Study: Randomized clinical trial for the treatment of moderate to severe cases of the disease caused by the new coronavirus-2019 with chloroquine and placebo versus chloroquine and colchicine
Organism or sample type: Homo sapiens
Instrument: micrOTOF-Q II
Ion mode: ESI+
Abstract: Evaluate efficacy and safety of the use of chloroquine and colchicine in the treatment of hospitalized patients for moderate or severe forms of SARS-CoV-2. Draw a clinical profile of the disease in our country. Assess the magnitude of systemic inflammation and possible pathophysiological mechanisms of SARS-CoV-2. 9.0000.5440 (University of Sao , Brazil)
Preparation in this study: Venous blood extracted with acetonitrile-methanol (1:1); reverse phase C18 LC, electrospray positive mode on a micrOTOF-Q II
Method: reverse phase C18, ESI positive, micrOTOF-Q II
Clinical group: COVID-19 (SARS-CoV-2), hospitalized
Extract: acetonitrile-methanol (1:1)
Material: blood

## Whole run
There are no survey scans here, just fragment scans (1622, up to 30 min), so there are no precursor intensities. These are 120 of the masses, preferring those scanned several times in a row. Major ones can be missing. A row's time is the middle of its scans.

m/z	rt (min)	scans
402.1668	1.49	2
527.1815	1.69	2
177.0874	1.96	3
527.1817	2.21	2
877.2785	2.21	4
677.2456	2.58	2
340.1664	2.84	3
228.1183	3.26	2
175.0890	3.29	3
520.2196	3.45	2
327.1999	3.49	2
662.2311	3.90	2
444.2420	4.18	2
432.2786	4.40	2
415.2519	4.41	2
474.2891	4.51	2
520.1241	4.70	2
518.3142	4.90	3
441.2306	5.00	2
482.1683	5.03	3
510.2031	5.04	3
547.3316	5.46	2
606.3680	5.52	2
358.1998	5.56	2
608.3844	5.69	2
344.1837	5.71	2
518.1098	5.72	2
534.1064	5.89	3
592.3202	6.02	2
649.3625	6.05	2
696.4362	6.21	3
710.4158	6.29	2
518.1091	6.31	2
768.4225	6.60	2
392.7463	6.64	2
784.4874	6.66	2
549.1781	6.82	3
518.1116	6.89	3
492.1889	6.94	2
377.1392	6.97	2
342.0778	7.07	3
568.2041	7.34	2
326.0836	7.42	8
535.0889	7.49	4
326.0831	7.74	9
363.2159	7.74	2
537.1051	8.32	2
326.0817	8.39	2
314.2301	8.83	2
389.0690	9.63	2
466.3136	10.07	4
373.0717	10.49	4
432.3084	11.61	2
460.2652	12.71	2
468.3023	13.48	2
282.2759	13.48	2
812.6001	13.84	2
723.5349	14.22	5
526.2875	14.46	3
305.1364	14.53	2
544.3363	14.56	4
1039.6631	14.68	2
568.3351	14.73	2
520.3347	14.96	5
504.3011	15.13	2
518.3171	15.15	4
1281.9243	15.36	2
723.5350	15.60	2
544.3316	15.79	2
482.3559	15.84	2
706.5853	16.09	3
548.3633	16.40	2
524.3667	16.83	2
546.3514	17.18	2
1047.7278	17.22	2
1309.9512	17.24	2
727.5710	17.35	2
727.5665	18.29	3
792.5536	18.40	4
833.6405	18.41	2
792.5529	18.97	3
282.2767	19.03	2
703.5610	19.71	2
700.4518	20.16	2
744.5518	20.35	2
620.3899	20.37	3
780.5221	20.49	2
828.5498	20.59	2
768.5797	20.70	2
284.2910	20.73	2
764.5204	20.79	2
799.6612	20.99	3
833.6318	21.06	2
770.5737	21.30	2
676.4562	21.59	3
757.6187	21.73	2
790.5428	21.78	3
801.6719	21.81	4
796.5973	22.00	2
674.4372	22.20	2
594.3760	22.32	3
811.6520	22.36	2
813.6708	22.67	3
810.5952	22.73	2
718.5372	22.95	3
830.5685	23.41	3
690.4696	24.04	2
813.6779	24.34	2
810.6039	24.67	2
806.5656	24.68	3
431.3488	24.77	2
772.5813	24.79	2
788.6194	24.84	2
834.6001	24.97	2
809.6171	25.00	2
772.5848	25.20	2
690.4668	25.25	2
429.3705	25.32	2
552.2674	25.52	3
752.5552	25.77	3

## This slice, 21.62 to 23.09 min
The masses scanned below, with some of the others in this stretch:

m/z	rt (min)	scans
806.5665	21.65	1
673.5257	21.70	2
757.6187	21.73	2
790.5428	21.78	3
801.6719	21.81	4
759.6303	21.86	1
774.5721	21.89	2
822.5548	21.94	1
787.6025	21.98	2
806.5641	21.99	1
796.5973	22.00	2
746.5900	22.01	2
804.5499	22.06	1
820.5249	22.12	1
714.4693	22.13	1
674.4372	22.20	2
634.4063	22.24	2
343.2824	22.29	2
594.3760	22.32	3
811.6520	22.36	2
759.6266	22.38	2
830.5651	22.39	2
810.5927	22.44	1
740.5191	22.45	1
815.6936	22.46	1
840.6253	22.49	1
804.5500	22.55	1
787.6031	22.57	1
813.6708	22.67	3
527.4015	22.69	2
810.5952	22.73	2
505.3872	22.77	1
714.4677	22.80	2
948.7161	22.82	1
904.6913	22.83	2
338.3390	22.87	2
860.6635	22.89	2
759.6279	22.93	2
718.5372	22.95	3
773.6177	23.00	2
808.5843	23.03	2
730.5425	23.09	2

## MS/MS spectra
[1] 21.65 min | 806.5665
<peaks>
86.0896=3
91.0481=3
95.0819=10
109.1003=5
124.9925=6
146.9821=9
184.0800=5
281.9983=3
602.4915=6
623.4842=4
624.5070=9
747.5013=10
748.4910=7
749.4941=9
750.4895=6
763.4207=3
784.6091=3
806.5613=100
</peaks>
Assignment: A weak lead: PC O-36:4;O, C44H82NO8P, [M+Na]+.
Assigned peaks:
109.1003 = C8H13+
748.4910 = C40H72NNaO8P+ (loss of C4H10)
806.5613 = precursor

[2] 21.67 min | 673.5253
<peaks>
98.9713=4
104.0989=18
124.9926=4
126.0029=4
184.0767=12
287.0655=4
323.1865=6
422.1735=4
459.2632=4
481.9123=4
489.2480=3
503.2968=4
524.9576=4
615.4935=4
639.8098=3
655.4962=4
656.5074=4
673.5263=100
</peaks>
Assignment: Tentative composition C37H74N2O6P+.

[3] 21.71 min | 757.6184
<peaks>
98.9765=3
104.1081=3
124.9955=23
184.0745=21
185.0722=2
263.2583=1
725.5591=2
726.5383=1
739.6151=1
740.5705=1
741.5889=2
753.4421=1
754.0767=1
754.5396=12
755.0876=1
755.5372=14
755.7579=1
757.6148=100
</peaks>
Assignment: Lipid: SM 38:2;O2 (C43H85N2O6P, [M+H]+). Sum composition; the individual chains are not resolved.
Assigned peaks:
104.1081 = C5H14NO+
739.6151 = C43H84N2O5P+ (loss of H2O)
741.5889 = C42H82N2O6P+ (loss of CH4)
757.6148 = precursor

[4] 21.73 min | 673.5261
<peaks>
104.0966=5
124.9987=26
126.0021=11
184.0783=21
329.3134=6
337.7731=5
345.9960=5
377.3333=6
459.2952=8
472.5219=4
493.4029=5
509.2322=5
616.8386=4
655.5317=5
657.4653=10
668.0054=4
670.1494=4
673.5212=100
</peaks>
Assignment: Tentative composition C37H74N2O6P+.

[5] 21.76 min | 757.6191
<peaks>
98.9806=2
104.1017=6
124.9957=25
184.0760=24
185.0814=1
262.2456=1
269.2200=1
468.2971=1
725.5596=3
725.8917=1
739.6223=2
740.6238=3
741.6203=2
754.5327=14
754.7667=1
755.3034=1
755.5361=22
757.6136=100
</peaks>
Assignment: Tentative composition C43H86N2O6P+.

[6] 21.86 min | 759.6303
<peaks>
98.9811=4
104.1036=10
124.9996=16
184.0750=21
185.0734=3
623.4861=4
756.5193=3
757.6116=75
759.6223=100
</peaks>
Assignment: Ranked ion formulas (unconfirmed): C43H88N2O6P+, score 0.12. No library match.

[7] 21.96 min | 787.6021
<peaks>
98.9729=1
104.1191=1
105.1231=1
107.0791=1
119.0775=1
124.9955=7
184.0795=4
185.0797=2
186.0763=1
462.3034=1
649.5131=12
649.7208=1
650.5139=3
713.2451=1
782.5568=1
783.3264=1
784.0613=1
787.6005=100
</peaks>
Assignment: Tentative composition C44H85NO8P+. What was isolated is the M+1 isotope of that ion.

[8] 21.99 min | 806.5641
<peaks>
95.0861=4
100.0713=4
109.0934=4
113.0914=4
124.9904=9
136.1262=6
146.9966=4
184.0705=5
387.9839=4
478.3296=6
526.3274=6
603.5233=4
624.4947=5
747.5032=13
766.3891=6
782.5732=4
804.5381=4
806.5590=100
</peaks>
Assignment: Small ions: 95.0861 C7H11+. No formula scored well. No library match.

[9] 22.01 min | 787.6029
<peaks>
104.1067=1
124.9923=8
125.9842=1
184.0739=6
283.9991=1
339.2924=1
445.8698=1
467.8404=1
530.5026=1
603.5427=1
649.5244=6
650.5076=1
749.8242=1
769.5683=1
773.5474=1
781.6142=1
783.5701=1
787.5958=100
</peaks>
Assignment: Tentative composition C44H85NO8P+. What was isolated is the M+1 isotope of that ion.

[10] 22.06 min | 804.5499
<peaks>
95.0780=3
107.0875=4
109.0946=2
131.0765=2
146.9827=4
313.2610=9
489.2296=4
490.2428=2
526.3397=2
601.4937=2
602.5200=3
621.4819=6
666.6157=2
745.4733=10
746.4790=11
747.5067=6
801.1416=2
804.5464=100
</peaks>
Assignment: Likely formula C44H80NO8P ([M+Na]+, ion C44H80NNaO8P+).
Assigned peaks:
745.4733 = C41H71NaO8P+ (loss of C3H9N)
804.5464 = precursor

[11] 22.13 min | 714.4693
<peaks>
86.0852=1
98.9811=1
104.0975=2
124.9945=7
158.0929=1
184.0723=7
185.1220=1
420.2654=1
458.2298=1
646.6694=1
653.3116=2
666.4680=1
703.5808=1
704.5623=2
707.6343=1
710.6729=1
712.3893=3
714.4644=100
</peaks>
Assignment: Tentative composition C38H69NO9P+. Class: Glycerophospholipids.
Assigned peaks:
184.0723 = C5H15NO4P+
420.2654 = C24H39NO3P+
458.2298 = C22H37NO7P+
714.4644 = precursor

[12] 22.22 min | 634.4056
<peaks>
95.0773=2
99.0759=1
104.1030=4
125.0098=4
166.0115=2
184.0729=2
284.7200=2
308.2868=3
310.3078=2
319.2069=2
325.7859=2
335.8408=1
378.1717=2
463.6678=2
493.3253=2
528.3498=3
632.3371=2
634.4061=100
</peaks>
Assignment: Tentative composition C32H61NO9P+. This scan alone may not settle the call.

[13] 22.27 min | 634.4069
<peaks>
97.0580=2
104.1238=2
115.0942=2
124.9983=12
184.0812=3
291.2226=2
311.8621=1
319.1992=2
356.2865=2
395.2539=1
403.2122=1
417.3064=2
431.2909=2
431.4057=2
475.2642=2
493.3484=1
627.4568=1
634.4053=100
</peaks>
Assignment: A weak lead: PS 26:0, C32H62NO10P, [M+H-H2O]+. This scan alone may not settle the call.
Assigned peaks:
124.9983 = C2H6O4P+
184.0812 = C5H14NO6+
319.1992 = C16H32O4P+
395.2539 = C19H40O6P+
431.2909 = C23H44O5P+
431.4057 = C26H55O4+
493.3484 = C29H49O6+
634.4053 = precursor

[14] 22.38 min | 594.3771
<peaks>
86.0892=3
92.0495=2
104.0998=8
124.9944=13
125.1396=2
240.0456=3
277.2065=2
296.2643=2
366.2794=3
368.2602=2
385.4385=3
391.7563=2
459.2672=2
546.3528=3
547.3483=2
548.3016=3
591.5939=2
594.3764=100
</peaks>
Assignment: Small ions: 92.0495 C6H6N+. No formula scored well. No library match.

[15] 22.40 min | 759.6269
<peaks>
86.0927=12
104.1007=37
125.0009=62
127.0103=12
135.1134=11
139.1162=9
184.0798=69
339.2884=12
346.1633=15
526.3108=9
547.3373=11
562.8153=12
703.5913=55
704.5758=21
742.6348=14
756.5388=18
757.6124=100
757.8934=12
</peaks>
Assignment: Tentative composition C43H88N2O6P+. This scan alone may not settle the call.

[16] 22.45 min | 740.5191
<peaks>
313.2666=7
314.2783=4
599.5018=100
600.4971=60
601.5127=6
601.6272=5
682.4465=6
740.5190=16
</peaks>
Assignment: Fragments are those of a phosphatidylethanolamine. Mass fits PE 36:4, C41H74NO8P, as [M+H]+.
Assigned peaks:
599.5018 = C39H67O4+
600.4971 = C38H66NO4+
682.4465 = C37H65NO8P+ (loss of C4H10)
740.5190 = precursor

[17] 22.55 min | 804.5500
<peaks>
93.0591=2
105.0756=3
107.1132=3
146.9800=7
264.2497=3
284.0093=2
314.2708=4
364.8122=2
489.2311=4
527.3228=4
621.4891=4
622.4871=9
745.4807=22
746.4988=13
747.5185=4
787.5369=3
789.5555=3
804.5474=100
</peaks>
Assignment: Likely formula C44H80NO8P ([M+Na]+, ion C44H80NNaO8P+). Class: Glycerophospholipids.
Assigned peaks:
146.9800 = C2H5NaO4P+
314.2708 = C18H36NO3+
527.3228 = C30H49NaO4P+
622.4871 = C35H70NNaO4P+
745.4807 = C41H71NaO8P+ (loss of C3H9N)
804.5474 = precursor

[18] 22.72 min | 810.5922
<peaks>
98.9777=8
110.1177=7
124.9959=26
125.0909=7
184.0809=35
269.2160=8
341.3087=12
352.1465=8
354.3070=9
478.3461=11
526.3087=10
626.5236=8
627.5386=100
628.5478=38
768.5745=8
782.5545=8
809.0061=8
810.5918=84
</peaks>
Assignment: Tentative composition C46H85NO8P+. This scan alone may not settle the call.

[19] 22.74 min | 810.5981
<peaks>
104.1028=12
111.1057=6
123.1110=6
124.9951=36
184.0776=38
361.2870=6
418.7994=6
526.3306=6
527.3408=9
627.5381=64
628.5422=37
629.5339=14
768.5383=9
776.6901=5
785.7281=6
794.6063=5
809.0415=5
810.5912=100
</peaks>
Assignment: Likely formula C46H84NO8P ([M+H]+, ion C46H85NO8P+).

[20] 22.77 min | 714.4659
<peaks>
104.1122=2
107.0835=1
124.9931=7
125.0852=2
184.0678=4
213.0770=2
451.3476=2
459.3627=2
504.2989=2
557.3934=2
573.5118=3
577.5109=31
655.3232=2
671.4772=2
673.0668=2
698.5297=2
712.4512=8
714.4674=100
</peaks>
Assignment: Tentative composition C38H69NO9P+.

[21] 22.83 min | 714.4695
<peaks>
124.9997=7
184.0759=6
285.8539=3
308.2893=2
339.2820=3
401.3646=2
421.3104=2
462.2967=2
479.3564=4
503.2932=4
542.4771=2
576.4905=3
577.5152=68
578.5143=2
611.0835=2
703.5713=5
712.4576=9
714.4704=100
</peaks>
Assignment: Likely the lipid PS 32:2 (C38H70NO10P, [M+H-H2O]+).
Assigned peaks:
124.9997 = C2H6O4P+
184.0759 = C12H10NO+
577.5152 = C37H69O4+
714.4704 = precursor

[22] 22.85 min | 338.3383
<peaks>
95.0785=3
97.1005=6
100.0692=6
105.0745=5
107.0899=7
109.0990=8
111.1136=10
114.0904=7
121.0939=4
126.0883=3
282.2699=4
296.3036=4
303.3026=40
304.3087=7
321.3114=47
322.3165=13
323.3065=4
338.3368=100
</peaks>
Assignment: A weak lead: FA 22:1 amide, C22H43NO, [M+H]+.
Assigned peaks:
97.1005 = C7H13+
114.0904 = C6H12NO+
303.3026 = C22H39+ (loss of H2O + NH3)
321.3114 = C22H41O+ (loss of NH3)
338.3368 = precursor

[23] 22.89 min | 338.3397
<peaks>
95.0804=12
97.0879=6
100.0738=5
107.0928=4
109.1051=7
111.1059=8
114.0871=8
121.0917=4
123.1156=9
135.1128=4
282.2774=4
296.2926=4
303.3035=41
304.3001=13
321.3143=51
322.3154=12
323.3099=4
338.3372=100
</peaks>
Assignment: Likely formula C22H43NO ([M+H]+, ion C22H44NO+).
Assigned peaks:
100.0738 = C5H10NO+
123.1156 = C9H15+
282.2774 = C18H36NO+ (loss of C4H8)
296.2926 = C19H38NO+ (loss of C3H6)
303.3035 = C22H39+ (loss of H2O + NH3)
304.3001 = C21H38N+
321.3143 = C22H41O+ (loss of NH3)
338.3372 = precursor

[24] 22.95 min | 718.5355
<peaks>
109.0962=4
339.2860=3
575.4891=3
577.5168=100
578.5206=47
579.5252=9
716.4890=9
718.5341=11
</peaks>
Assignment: Fragments are those of a phosphatidylethanolamine. Mass fits PE 34:1, C39H76NO8P, as [M+H]+. Only the total of carbons and double bonds is known.
Assigned peaks:
577.5168 = C37H69O4+
718.5341 = precursor

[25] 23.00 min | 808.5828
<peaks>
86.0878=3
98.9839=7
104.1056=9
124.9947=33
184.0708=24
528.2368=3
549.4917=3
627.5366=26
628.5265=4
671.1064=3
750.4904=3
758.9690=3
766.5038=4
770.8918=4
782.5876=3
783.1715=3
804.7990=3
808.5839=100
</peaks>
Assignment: Fragments are those of a phosphatidylcholine. Mass fits PC 38:5, C46H82NO8P, as [M+H]+. Sum composition; the individual chains are not resolved.
Assigned peaks:
98.9839 = H4O4P+
104.1056 = C5H14NO+
627.5366 = C41H71O4+
628.5265 = C40H70NO4+
808.5839 = precursor

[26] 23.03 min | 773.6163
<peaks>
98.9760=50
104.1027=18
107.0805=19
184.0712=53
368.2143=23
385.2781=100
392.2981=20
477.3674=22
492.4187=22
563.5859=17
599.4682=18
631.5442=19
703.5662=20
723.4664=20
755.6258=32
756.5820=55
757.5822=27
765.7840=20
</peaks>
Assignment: Tentative composition C43H86N2O7P+.
Assigned peaks:
107.0805 = C3H11N2O2+
184.0712 = C5H15NO4P+
477.3674 = C26H54O5P+
563.5859 = C37H75N2O+
599.4682 = C30H68N2O7P+
756.5820 = C43H83NO7P+ (loss of NH3)
757.5822 = C42H82N2O7P+ (loss of CH4)

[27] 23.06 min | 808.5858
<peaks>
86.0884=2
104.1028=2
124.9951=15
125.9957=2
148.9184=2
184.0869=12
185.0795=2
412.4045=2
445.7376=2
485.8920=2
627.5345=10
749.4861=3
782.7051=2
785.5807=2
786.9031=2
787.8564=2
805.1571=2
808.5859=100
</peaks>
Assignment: Tentative composition C46H83NO8P+. This scan alone may not settle the call.

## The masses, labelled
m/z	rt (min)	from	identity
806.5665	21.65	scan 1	tentatively PC O-36:4;O, C44H82NO8P [M+Na]+
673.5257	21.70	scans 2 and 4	tentatively C37H74N2O6P+
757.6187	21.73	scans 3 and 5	SM 38:2;O2, C43H85N2O6P [M+H]+
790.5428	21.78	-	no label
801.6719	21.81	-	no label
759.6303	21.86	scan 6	no label
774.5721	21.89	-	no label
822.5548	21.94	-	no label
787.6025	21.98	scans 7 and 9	perhaps an isotope peak of C44H85NO8P+
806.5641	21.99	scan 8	no label
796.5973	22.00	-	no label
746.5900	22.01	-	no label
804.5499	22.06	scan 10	probably C44H80NO8P [M+Na]+
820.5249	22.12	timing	probably [M+K]+ of the molecule that gives 804.5499 (C44H80NO8P)
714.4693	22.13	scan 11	tentatively C38H69NO9P+
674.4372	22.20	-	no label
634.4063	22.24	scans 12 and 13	tentatively PS 26:0, C32H62NO10P [M+H-H2O]+
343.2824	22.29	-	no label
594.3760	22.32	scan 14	no label
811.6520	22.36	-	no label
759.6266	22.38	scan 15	tentatively C43H88N2O6P+
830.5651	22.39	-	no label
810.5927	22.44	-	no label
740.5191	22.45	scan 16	PE 36:4, C41H74NO8P [M+H]+
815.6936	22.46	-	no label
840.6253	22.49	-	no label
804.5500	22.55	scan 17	probably C44H80NO8P [M+Na]+
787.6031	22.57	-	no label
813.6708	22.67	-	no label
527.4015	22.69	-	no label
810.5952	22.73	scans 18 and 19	probably C46H84NO8P [M+H]+
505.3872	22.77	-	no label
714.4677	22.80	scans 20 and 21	likely PS 32:2, C38H70NO10P [M+H-H2O]+
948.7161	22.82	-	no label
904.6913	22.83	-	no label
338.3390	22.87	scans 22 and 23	tentatively FA 22:1 amide, C22H43NO [M+H]+, usually a lab contaminant
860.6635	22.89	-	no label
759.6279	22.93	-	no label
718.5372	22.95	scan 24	PE 34:1, C39H76NO8P [M+H]+
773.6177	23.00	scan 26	tentatively C43H86N2O7P+
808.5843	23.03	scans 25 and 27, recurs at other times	PC 38:5, C46H82NO8P [M+H]+ (perhaps background, or a peak's tail)
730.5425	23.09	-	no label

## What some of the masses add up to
- At 22.06 min, 2 masses probably come from one molecule, C44H80NO8P: 804.5499 [M+Na]+ and 820.5249 [M+K]+.